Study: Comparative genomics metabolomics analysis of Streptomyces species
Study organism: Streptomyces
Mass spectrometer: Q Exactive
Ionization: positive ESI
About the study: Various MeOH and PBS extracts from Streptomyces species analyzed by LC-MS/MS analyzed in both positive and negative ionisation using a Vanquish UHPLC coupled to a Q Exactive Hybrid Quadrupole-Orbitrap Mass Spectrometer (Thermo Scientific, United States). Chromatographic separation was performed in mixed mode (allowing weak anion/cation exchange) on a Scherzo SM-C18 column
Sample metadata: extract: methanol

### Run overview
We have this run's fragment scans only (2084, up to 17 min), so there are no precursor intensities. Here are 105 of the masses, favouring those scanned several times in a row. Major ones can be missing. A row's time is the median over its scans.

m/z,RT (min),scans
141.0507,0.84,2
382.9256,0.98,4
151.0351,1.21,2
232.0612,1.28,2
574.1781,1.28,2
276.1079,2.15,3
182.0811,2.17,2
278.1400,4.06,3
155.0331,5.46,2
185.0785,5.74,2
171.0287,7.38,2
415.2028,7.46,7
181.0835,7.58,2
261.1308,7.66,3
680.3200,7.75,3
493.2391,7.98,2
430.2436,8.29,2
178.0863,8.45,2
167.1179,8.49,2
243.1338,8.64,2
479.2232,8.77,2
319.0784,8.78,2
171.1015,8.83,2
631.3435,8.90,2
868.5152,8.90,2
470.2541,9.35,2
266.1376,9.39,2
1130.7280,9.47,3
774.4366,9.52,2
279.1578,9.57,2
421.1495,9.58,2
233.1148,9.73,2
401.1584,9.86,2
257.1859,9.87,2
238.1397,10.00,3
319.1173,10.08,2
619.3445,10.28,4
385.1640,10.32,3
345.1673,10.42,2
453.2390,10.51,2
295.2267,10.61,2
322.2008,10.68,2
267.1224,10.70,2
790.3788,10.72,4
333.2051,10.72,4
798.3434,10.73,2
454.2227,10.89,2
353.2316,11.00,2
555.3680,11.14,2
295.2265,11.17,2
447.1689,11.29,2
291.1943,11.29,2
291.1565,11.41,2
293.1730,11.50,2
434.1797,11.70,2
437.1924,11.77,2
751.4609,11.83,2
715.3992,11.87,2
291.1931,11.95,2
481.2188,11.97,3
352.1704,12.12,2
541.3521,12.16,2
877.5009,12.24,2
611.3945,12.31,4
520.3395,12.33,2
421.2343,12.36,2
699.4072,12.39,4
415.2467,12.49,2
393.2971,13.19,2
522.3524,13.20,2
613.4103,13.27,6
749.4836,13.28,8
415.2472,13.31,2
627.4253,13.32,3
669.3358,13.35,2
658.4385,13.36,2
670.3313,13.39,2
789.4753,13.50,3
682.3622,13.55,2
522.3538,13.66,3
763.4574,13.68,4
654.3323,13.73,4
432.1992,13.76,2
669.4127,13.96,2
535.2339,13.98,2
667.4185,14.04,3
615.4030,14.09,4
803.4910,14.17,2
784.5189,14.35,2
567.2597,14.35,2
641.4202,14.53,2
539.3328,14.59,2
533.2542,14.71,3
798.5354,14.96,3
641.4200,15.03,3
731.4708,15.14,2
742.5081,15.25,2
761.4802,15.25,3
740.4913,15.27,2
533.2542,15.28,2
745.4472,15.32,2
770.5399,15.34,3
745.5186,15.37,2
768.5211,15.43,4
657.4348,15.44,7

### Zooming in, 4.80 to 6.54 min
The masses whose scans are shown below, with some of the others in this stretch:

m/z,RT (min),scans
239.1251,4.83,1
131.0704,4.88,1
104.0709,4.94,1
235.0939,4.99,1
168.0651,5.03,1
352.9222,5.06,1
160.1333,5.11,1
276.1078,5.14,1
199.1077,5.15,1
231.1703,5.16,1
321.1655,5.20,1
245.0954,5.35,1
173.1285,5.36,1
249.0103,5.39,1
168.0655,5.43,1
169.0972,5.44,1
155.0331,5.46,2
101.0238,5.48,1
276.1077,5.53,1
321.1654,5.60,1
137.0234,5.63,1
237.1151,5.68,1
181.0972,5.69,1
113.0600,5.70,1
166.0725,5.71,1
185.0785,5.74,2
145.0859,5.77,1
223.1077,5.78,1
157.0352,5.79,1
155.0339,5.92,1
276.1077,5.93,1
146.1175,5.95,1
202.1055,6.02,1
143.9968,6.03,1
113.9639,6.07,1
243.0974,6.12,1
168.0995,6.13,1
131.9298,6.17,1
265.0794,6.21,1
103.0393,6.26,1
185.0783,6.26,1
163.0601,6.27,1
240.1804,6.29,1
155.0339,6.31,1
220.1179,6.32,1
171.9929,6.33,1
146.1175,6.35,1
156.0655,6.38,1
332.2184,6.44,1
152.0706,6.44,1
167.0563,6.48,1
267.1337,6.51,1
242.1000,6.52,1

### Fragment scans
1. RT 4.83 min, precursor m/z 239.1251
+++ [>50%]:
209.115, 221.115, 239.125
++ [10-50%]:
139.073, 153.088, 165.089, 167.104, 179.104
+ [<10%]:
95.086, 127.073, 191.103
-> C9H15N6O2+ fits the precursor's mass; [M+H]+ of C9H14N6O2. Structure not assigned.
Peak formulas, by exact mass: 165.089: C6H9N6+ (C3H6O2 lost) | 167.104: C6H11N6+ (C3H4O2 lost) | 179.104: C7H11N6+ (C2H4O2 lost) | 191.103: C8H11N6+ (CH4O2 lost) | 209.115: C8H13N6O+ (CH2O lost) | 221.115: C9H13N6O+ (H2O lost) | 239.125: C9H15N6O2+ (precursor)

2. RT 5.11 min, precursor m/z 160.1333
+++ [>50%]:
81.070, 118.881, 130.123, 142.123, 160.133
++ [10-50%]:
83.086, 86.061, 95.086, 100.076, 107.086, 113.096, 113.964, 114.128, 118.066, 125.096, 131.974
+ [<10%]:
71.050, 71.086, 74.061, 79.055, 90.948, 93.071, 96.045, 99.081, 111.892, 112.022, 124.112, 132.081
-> Composition C8H18NO2+; not identified further. Confidence 1.00.
Peak formulas, by exact mass: 71.050: C4H7O+ (C4H11NO lost) | 71.086: C5H11+ (C3H7NO2 lost) | 74.061: C3H8NO+ (C5H10O lost) | 79.055: C6H7+ | 81.070: C6H9+ | 83.086: C6H11+ (C2H7NO2 lost) | 86.061: C4H8NO+ (C4H10O lost) | 93.071: C7H9+ | 95.086: C7H11+ | 99.081: C6H11O+ (C2H7NO lost) | 100.076: C5H10NO+ (C3H8O lost) | 107.086: C8H11+ (2 H2O + NH3 lost) | 113.096: C7H13O+ (CH5NO lost) | 114.128: C7H16N+ (CH2O2 lost) | 124.112: C8H14N+ (2 H2O lost) | 125.096: C8H13O+ (H2O + NH3 lost) | 130.123: C7H16NO+ (CH2O lost) | 142.123: C8H16NO+ (H2O lost) | 160.133: C8H18NO2+ (precursor)

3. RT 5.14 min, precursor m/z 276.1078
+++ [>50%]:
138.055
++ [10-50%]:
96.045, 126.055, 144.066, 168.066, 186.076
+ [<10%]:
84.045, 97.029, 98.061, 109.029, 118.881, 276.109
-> Composition C11H18NO7+; not identified further. Confidence 1.00. Likely class: Organooxygen compounds.
Peak formulas, by exact mass: 84.045: C4H6NO+ | 96.045: C5H6NO+ | 98.061: C5H8NO+ | 126.055: C6H8NO2+ | 138.055: C7H8NO2+ | 144.066: C6H10NO3+ | 168.066: C8H10NO3+ | 186.076: C8H12NO4+ (C3H6O3 lost) | 276.109: C11H18NO7+ (precursor)

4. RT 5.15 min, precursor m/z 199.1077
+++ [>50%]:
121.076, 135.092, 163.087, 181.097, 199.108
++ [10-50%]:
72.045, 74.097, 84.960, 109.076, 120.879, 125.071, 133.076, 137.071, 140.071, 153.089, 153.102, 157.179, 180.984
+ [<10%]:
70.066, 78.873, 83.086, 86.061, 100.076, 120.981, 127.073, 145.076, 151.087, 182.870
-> Ion C9H15N2O3+, likely [M+H]+ of C9H14N2O3; structure open. Confidence 0.94.
Chance of each structure for C9H14N2O3 [M+H]+: 0.26 2-Methyl-3-(2',3',4'-trihydroxybutyl)pyrazine, Cc1nccnc1CC(O)C(O)CO | 0.22 4-(6-methylpyrazin-2-yl)butane-1,2,3-triol, Cc1cncc(CC(O)C(O)CO)n1 | 0.52 other
Peak formulas, by exact mass: 70.066: C4H8N+ | 72.045: C3H6NO+ | 74.097: C4H12N+ | 83.086: C6H11+ | 86.061: C4H8NO+ | 100.076: C5H10NO+ (C4H5NO2 lost) | 109.076: C6H9N2+ (C3H6O3 lost) | 121.076: C7H9N2+ (C2H6O3 lost) | 125.071: C6H9N2O+ (C3H6O2 lost) | 133.076: C8H9N2+ | 135.092: C8H11N2+ (CH2O2 + H2O lost) | 137.071: C7H9N2O+ (C2H6O2 lost) | 140.071: C7H10NO2+ (C2H5NO lost) | 145.076: C9H9N2+ (3 H2O lost) | 151.087: C8H11N2O+ (CH4O2 lost) | 153.102: C8H13N2O+ (CH2O2 lost) | 163.087: C9H11N2O+ (2 H2O lost) | 181.097: C9H13N2O2+ (H2O lost) | 199.108: C9H15N2O3+ (precursor)

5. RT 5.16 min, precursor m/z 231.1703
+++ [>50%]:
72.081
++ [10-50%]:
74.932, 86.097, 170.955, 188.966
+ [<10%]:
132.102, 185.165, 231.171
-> Ion C11H23N2O3+, likely [M+H]+ of C11H22N2O3; structure open. Confidence 0.95.
Chance of each structure for C11H22N2O3 [M+H]+: 0.08 Valylleucine, CC(C)CC(NC(=O)C(N)C(C)C)C(=O)O | 0.05 ValylIsoleucine, CCC(C)C(NC(=O)C(N)C(C)C)C(=O)O | 0.87 other
Peak formulas, by exact mass: 72.081: C4H10N+ | 86.097: C5H12N+ | 132.102: C6H14NO2+ (C5H9NO lost) | 231.171: C11H23N2O3+ (precursor)

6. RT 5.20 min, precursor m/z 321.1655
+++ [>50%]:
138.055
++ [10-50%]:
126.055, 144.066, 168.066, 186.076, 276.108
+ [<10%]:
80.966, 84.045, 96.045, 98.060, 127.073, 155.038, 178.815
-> Composition C13H25N2O7+; not identified further. Confidence 1.00.
Peak formulas, by exact mass: 84.045: C4H6NO+ | 96.045: C5H6NO+ | 126.055: C6H8NO2+ | 138.055: C7H8NO2+ | 144.066: C6H10NO3+ | 168.066: C8H10NO3+ | 186.076: C8H12NO4+ | 276.108: C11H18NO7+ (C2H7N lost)

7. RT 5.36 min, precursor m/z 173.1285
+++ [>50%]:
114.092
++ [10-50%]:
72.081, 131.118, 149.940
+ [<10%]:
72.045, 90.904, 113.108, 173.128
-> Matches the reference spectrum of N-(4-acetamidobutyl)acetamide. Formula C8H16N2O2, ion [M+H]+, structure CC(=O)NCCCCNC(C)=O.
Peak formulas, by exact mass: 72.045: C3H6NO+ | 72.081: C4H10N+ | 113.108: C6H13N2+ (C2H4O2 lost) | 114.092: C6H12NO+ (piece *CCCCNC(C)=O) | 131.118: C6H15N2O+ (C2H2O lost) | 173.128: C8H17N2O2+ (precursor)

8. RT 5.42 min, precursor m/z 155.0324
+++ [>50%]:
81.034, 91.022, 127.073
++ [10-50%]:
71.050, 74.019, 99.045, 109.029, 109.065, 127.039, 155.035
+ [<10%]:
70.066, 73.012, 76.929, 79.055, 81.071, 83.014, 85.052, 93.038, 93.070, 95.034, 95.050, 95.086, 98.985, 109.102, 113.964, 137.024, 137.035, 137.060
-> Composition C7H7O4+; not identified further.

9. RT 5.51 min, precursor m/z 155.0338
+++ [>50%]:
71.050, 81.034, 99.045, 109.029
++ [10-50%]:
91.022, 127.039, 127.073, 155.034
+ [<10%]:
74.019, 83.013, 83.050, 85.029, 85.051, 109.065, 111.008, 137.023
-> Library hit: patulin; C7H6O4; [M+H]+; O=C1C=C2C(=CCOC2O)O1.
Peak formulas, by exact mass: 71.050: C4H7O+ (C3O3 lost) | 81.034: C5H5O+ (C2H2O3 lost) | 83.013: C4H3O2+ (C3H4O2 lost) | 83.050: C5H7O+ (C2O3 lost) | 85.029: C4H5O2+ (C3H2O2 lost) | 99.045: C5H7O2+ (C2O2 lost) | 109.029: C6H5O2+ (CH2O2 lost) | 111.008: C5H3O3+ (C2H4O lost) | 127.039: C6H7O3+ (CO lost) | 137.023: C7H5O3+ (H2O lost) | 155.034: C7H7O4+ (precursor)

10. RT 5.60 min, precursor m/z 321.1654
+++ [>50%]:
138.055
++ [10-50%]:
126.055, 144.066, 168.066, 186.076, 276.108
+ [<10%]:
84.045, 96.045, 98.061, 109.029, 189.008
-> Composition C13H25N2O7+; not identified further. Confidence 1.00. Likely class: Organooxygen compounds.
Peak formulas, by exact mass: 96.045: C5H6NO+ | 98.061: C5H8NO+ | 126.055: C6H8NO2+ | 138.055: C7H8NO2+ | 144.066: C6H10NO3+ | 168.066: C8H10NO3+ | 186.076: C8H12NO4+ | 276.108: C11H18NO7+ (C2H7N lost)

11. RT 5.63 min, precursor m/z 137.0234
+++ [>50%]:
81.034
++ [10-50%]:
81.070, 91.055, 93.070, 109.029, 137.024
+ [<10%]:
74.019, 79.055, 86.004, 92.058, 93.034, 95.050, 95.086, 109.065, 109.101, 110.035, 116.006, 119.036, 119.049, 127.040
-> Composition C7H5O3+; not identified further. Confidence 1.00.
Peak formulas, by exact mass: 81.034: C5H5O+ (C2O2 lost) | 109.029: C6H5O2+ (CO lost) | 137.024: C7H5O3+ (precursor)

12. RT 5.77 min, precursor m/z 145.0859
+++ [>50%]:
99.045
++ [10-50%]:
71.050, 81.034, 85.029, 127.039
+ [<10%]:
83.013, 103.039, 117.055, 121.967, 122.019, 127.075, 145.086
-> Ion C7H13O3+, likely [M+H]+ of C7H12O3; structure open. Confidence 0.98.
Chance of each structure for C7H12O3 [M+H]+: 0.26 Ethyl levulinate, CCOC(=O)CCC(C)=O | 0.74 other
Peak formulas, by exact mass: 71.050: C4H7O+ (C3H6O2 lost) | 81.034: C5H5O+ | 83.013: C4H3O2+ | 85.029: C4H5O2+ (C3H8O lost) | 99.045: C5H7O2+ (C2H6O lost) | 117.055: C5H9O3+ (C2H4 lost) | 145.086: C7H13O3+ (precursor)

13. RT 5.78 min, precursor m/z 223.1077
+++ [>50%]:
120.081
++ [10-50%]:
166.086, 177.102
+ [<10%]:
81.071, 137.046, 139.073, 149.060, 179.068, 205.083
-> [M+H]+ of Glycyl-L-phenylalanine (C11H14N2O3); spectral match. NCC(=O)NC(Cc1ccccc1)C(=O)O Isomers are not excluded.
Peak formulas, by exact mass: 120.081: C8H10N+ phenylalanine immonium | 149.060: C9H9O2+ (piece *C(Cc1ccccc1)C(=O)O) | 166.086: C9H12NO2+ (piece *NC(Cc1ccccc1)C(=O)O) | 177.102: C10H13N2O+ (CH2O2 lost)

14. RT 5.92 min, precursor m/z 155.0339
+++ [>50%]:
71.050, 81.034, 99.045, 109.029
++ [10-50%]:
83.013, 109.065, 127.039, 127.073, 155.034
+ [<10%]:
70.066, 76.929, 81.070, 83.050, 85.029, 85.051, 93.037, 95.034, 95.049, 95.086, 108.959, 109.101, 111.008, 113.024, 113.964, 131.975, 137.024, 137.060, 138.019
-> Formula C7H6O4, ion [M+H]+. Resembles patulin (O=C1C=C2C(=CCOC2O)O1) but not peak for peak; possibly an isomer.
Peak formulas, by exact mass: 71.050: C4H7O+ (C3O3 lost) | 81.034: C5H5O+ (C2H2O3 lost) | 83.013: C4H3O2+ (C3H4O2 lost) | 83.050: C5H7O+ (C2O3 lost) | 85.029: C4H5O2+ (C3H2O2 lost) | 99.045: C5H7O2+ (C2O2 lost) | 109.029: C6H5O2+ (CH2O2 lost) | 111.008: C5H3O3+ (C2H4O lost) | 127.039: C6H7O3+ (CO lost) | 137.024: C7H5O3+ (H2O lost) | 155.034: C7H7O4+ (precursor)

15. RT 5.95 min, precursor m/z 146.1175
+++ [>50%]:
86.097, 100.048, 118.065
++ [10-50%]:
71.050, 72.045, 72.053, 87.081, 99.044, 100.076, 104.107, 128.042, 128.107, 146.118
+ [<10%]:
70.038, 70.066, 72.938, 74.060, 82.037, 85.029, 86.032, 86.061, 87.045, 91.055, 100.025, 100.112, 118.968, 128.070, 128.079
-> Composition C7H16NO2+; not identified further. Confidence 1.00.
Peak formulas, by exact mass: 70.066: C4H8N+ (C3H8O2 lost) | 71.050: C4H7O+ (C3H9NO lost) | 72.045: C3H6NO+ (C4H10O lost) | 86.097: C5H12N+ (C2H4O2 lost) | 87.045: C4H7O2+ (C3H9N lost) | 87.081: C5H11O+ (C2H5NO lost) | 100.076: C5H10NO+ (C2H6O lost) | 104.107: C5H14NO+ (C2H2O lost) | 128.107: C7H14NO+ (H2O lost) | 146.118: C7H16NO2+ (precursor)

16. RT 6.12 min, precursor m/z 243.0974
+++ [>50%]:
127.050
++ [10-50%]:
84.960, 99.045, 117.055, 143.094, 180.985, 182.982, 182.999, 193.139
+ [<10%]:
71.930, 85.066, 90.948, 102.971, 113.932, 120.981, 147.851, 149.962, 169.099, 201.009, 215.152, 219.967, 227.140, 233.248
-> Ion C10H15N2O5+, likely [M+H]+ of C10H14N2O5; structure open. Confidence 1.00.
Chance of each structure for C10H14N2O5 [M+H]+: 0.17 Thymidine, Cc1cn(C2CC(O)C(CO)O2)c(=O)[nH]c1=O | 0.83 other
Peak formulas, by exact mass: 85.066: C5H9O+ | 99.045: C5H7O2+ | 117.055: C5H9O3+ | 127.050: C5H7N2O2+ | 169.099: C8H13N2O2+ (C2H2O3 lost)

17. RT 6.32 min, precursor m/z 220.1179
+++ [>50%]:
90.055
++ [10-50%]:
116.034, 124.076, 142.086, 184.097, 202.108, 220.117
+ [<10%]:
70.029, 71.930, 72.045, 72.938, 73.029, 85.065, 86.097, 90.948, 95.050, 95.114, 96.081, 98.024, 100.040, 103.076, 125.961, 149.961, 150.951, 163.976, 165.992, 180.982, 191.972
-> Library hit: pantothenic acid; C9H17NO5; [M+H]+; CC(C)(CO)C(O)C(=O)NCCC(=O)O.
Peak formulas, by exact mass: 70.029: C3H4NO+ | 72.045: C3H6NO+ | 73.029: C3H5O2+ | 85.065: C5H9O+ | 86.097: C5H12N+ | 90.055: C3H8NO2+ | 95.050: C6H7O+ | 98.024: C4H4NO2+ | 100.040: C4H6NO2+ | 103.076: C5H11O2+ (piece *C(O)C(C)(C)CO) | 116.034: C4H6NO3+ (piece *C(=O)NCCC(=O)O) | 124.076: C7H10NO+ | 142.086: C7H12NO2+ (C2H6O3 lost) | 184.097: C9H14NO3+ (2 H2O lost) | 202.108: C9H16NO4+ (H2O lost) | 220.117: C9H18NO5+ (precursor)

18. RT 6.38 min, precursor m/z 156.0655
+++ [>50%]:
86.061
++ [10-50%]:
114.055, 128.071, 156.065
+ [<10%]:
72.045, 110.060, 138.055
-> Composition C7H10NO3+; not identified further. Confidence 1.00.
Peak formulas, by exact mass: 86.061: C4H8NO+ (C3H2O2 lost) | 114.055: C5H8NO2+ (C2H2O lost) | 128.071: C6H10NO2+ (CO lost) | 138.055: C7H8NO2+ (H2O lost) | 156.065: C7H10NO3+ (precursor)

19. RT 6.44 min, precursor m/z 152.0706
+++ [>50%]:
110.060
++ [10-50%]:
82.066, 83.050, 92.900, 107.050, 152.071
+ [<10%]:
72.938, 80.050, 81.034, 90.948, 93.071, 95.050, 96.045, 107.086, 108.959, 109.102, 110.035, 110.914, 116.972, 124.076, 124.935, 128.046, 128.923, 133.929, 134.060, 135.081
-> Composition C8H10NO2+; not identified further. Confidence 1.00.
Peak formulas, by exact mass: 82.066: C5H8N+ (C3H2O2 lost) | 83.050: C5H7O+ (C3H3NO lost) | 107.050: C7H7O+ (CH3NO lost) | 110.060: C6H8NO+ (C2H2O lost) | 134.060: C8H8NO+ (H2O lost) | 152.071: C8H10NO2+ (precursor)

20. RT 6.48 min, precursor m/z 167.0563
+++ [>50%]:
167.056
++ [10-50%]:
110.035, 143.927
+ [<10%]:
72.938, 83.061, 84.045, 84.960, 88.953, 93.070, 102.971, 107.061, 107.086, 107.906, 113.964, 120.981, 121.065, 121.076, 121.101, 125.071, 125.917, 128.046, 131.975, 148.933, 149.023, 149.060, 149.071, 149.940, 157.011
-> Ion C6H7N4O2+, likely [M+H]+ of C6H6N4O2; structure open. Confidence 0.97.
Chance of each structure for C6H6N4O2 [M+H]+: 0.48 1-Methylxanthine, Cn1c(=O)[nH]c2nc[nH]c2c1=O | 0.07 3-imino-5-methylpyrrolo[3,4-c]pyrazole-4,6-diol, Cn1c(O)c2c(c1O)C(=N)N=N2 | 0.45 other
Peak formulas, by exact mass: 83.061: C4H7N2+ (C2N2O2 lost) | 110.035: C4H4N3O+ (C2H3NO lost) | 128.046: C4H6N3O2+ (C2HN lost) | 167.056: C6H7N4O2+ (precursor)

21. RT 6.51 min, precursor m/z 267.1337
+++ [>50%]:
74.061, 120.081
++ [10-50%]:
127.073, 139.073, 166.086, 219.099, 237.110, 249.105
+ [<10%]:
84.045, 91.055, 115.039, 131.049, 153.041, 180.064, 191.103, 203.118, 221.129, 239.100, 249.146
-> Ion C13H19N2O4+, likely [M+H]+ of C13H18N2O4; structure open. Confidence 0.94.
Chance of each structure for C13H18N2O4 [M+H]+: 0.10 H-Thr-Phe-OH, CC(O)C(N)C(=O)NC(Cc1ccccc1)C(=O)O | 0.90 other
Peak formulas, by exact mass: 74.061: C3H8NO+ | 120.081: C8H10N+ | 139.073: C3H11N2O4+ | 166.086: C9H12NO2+ | 191.103: C7H15N2O4+ (C6H4 lost) | 221.129: C12H17N2O2+ (CH2O2 lost)

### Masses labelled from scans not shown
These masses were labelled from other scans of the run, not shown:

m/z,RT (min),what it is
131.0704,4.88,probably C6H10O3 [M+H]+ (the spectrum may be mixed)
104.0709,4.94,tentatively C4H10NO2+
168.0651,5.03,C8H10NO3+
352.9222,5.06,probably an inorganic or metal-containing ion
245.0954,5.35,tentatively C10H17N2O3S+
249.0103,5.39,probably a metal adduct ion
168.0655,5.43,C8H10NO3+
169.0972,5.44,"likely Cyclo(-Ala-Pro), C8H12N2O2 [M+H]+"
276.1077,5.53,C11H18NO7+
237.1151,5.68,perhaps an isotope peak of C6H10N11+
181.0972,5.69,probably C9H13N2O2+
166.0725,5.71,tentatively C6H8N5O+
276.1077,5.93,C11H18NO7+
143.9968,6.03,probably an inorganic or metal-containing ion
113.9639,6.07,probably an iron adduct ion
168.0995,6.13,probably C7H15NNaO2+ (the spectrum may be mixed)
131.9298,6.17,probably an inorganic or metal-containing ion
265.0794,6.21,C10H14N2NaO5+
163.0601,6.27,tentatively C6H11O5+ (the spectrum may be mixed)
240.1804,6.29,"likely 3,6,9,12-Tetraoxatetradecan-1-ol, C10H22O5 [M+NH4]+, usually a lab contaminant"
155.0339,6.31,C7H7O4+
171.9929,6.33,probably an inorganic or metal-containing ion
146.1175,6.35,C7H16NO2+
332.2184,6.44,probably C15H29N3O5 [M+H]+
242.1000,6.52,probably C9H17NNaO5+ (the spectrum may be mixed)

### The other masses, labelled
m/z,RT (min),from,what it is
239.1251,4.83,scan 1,probably C9H14N6O2 [M+H]+
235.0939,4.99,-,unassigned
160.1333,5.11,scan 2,C8H18NO2+
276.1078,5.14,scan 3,C11H18NO7+
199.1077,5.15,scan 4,probably C9H14N2O3 [M+H]+
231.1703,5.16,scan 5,probably C11H22N2O3 [M+H]+
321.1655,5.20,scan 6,C13H25N2O7+
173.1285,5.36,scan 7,"putatively N-(4-acetamidobutyl)acetamide, C8H16N2O2 [M+H]+"
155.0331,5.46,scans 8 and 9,"putatively patulin, C7H6O4 [M+H]+"
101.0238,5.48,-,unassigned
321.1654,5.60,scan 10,C13H25N2O7+
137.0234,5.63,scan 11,C7H5O3+
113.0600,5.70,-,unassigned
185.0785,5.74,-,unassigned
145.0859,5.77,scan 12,probably C7H12O3 [M+H]+
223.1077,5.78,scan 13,"putatively Glycyl-L-phenylalanine, C11H14N2O3 [M+H]+"
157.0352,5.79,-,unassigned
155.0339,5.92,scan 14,"tentatively patulin or an isomer, C7H6O4 [M+H]+"
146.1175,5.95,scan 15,C7H16NO2+
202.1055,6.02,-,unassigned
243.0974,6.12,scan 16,probably C10H14N2O5 [M+H]+
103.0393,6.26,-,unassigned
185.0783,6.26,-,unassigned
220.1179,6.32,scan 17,"putatively pantothenic acid, C9H17NO5 [M+H]+"
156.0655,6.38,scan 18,C7H10NO3+
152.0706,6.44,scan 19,C8H10NO2+
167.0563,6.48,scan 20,probably C6H6N4O2 [M+H]+
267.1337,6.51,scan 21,probably C13H18N2O4 [M+H]+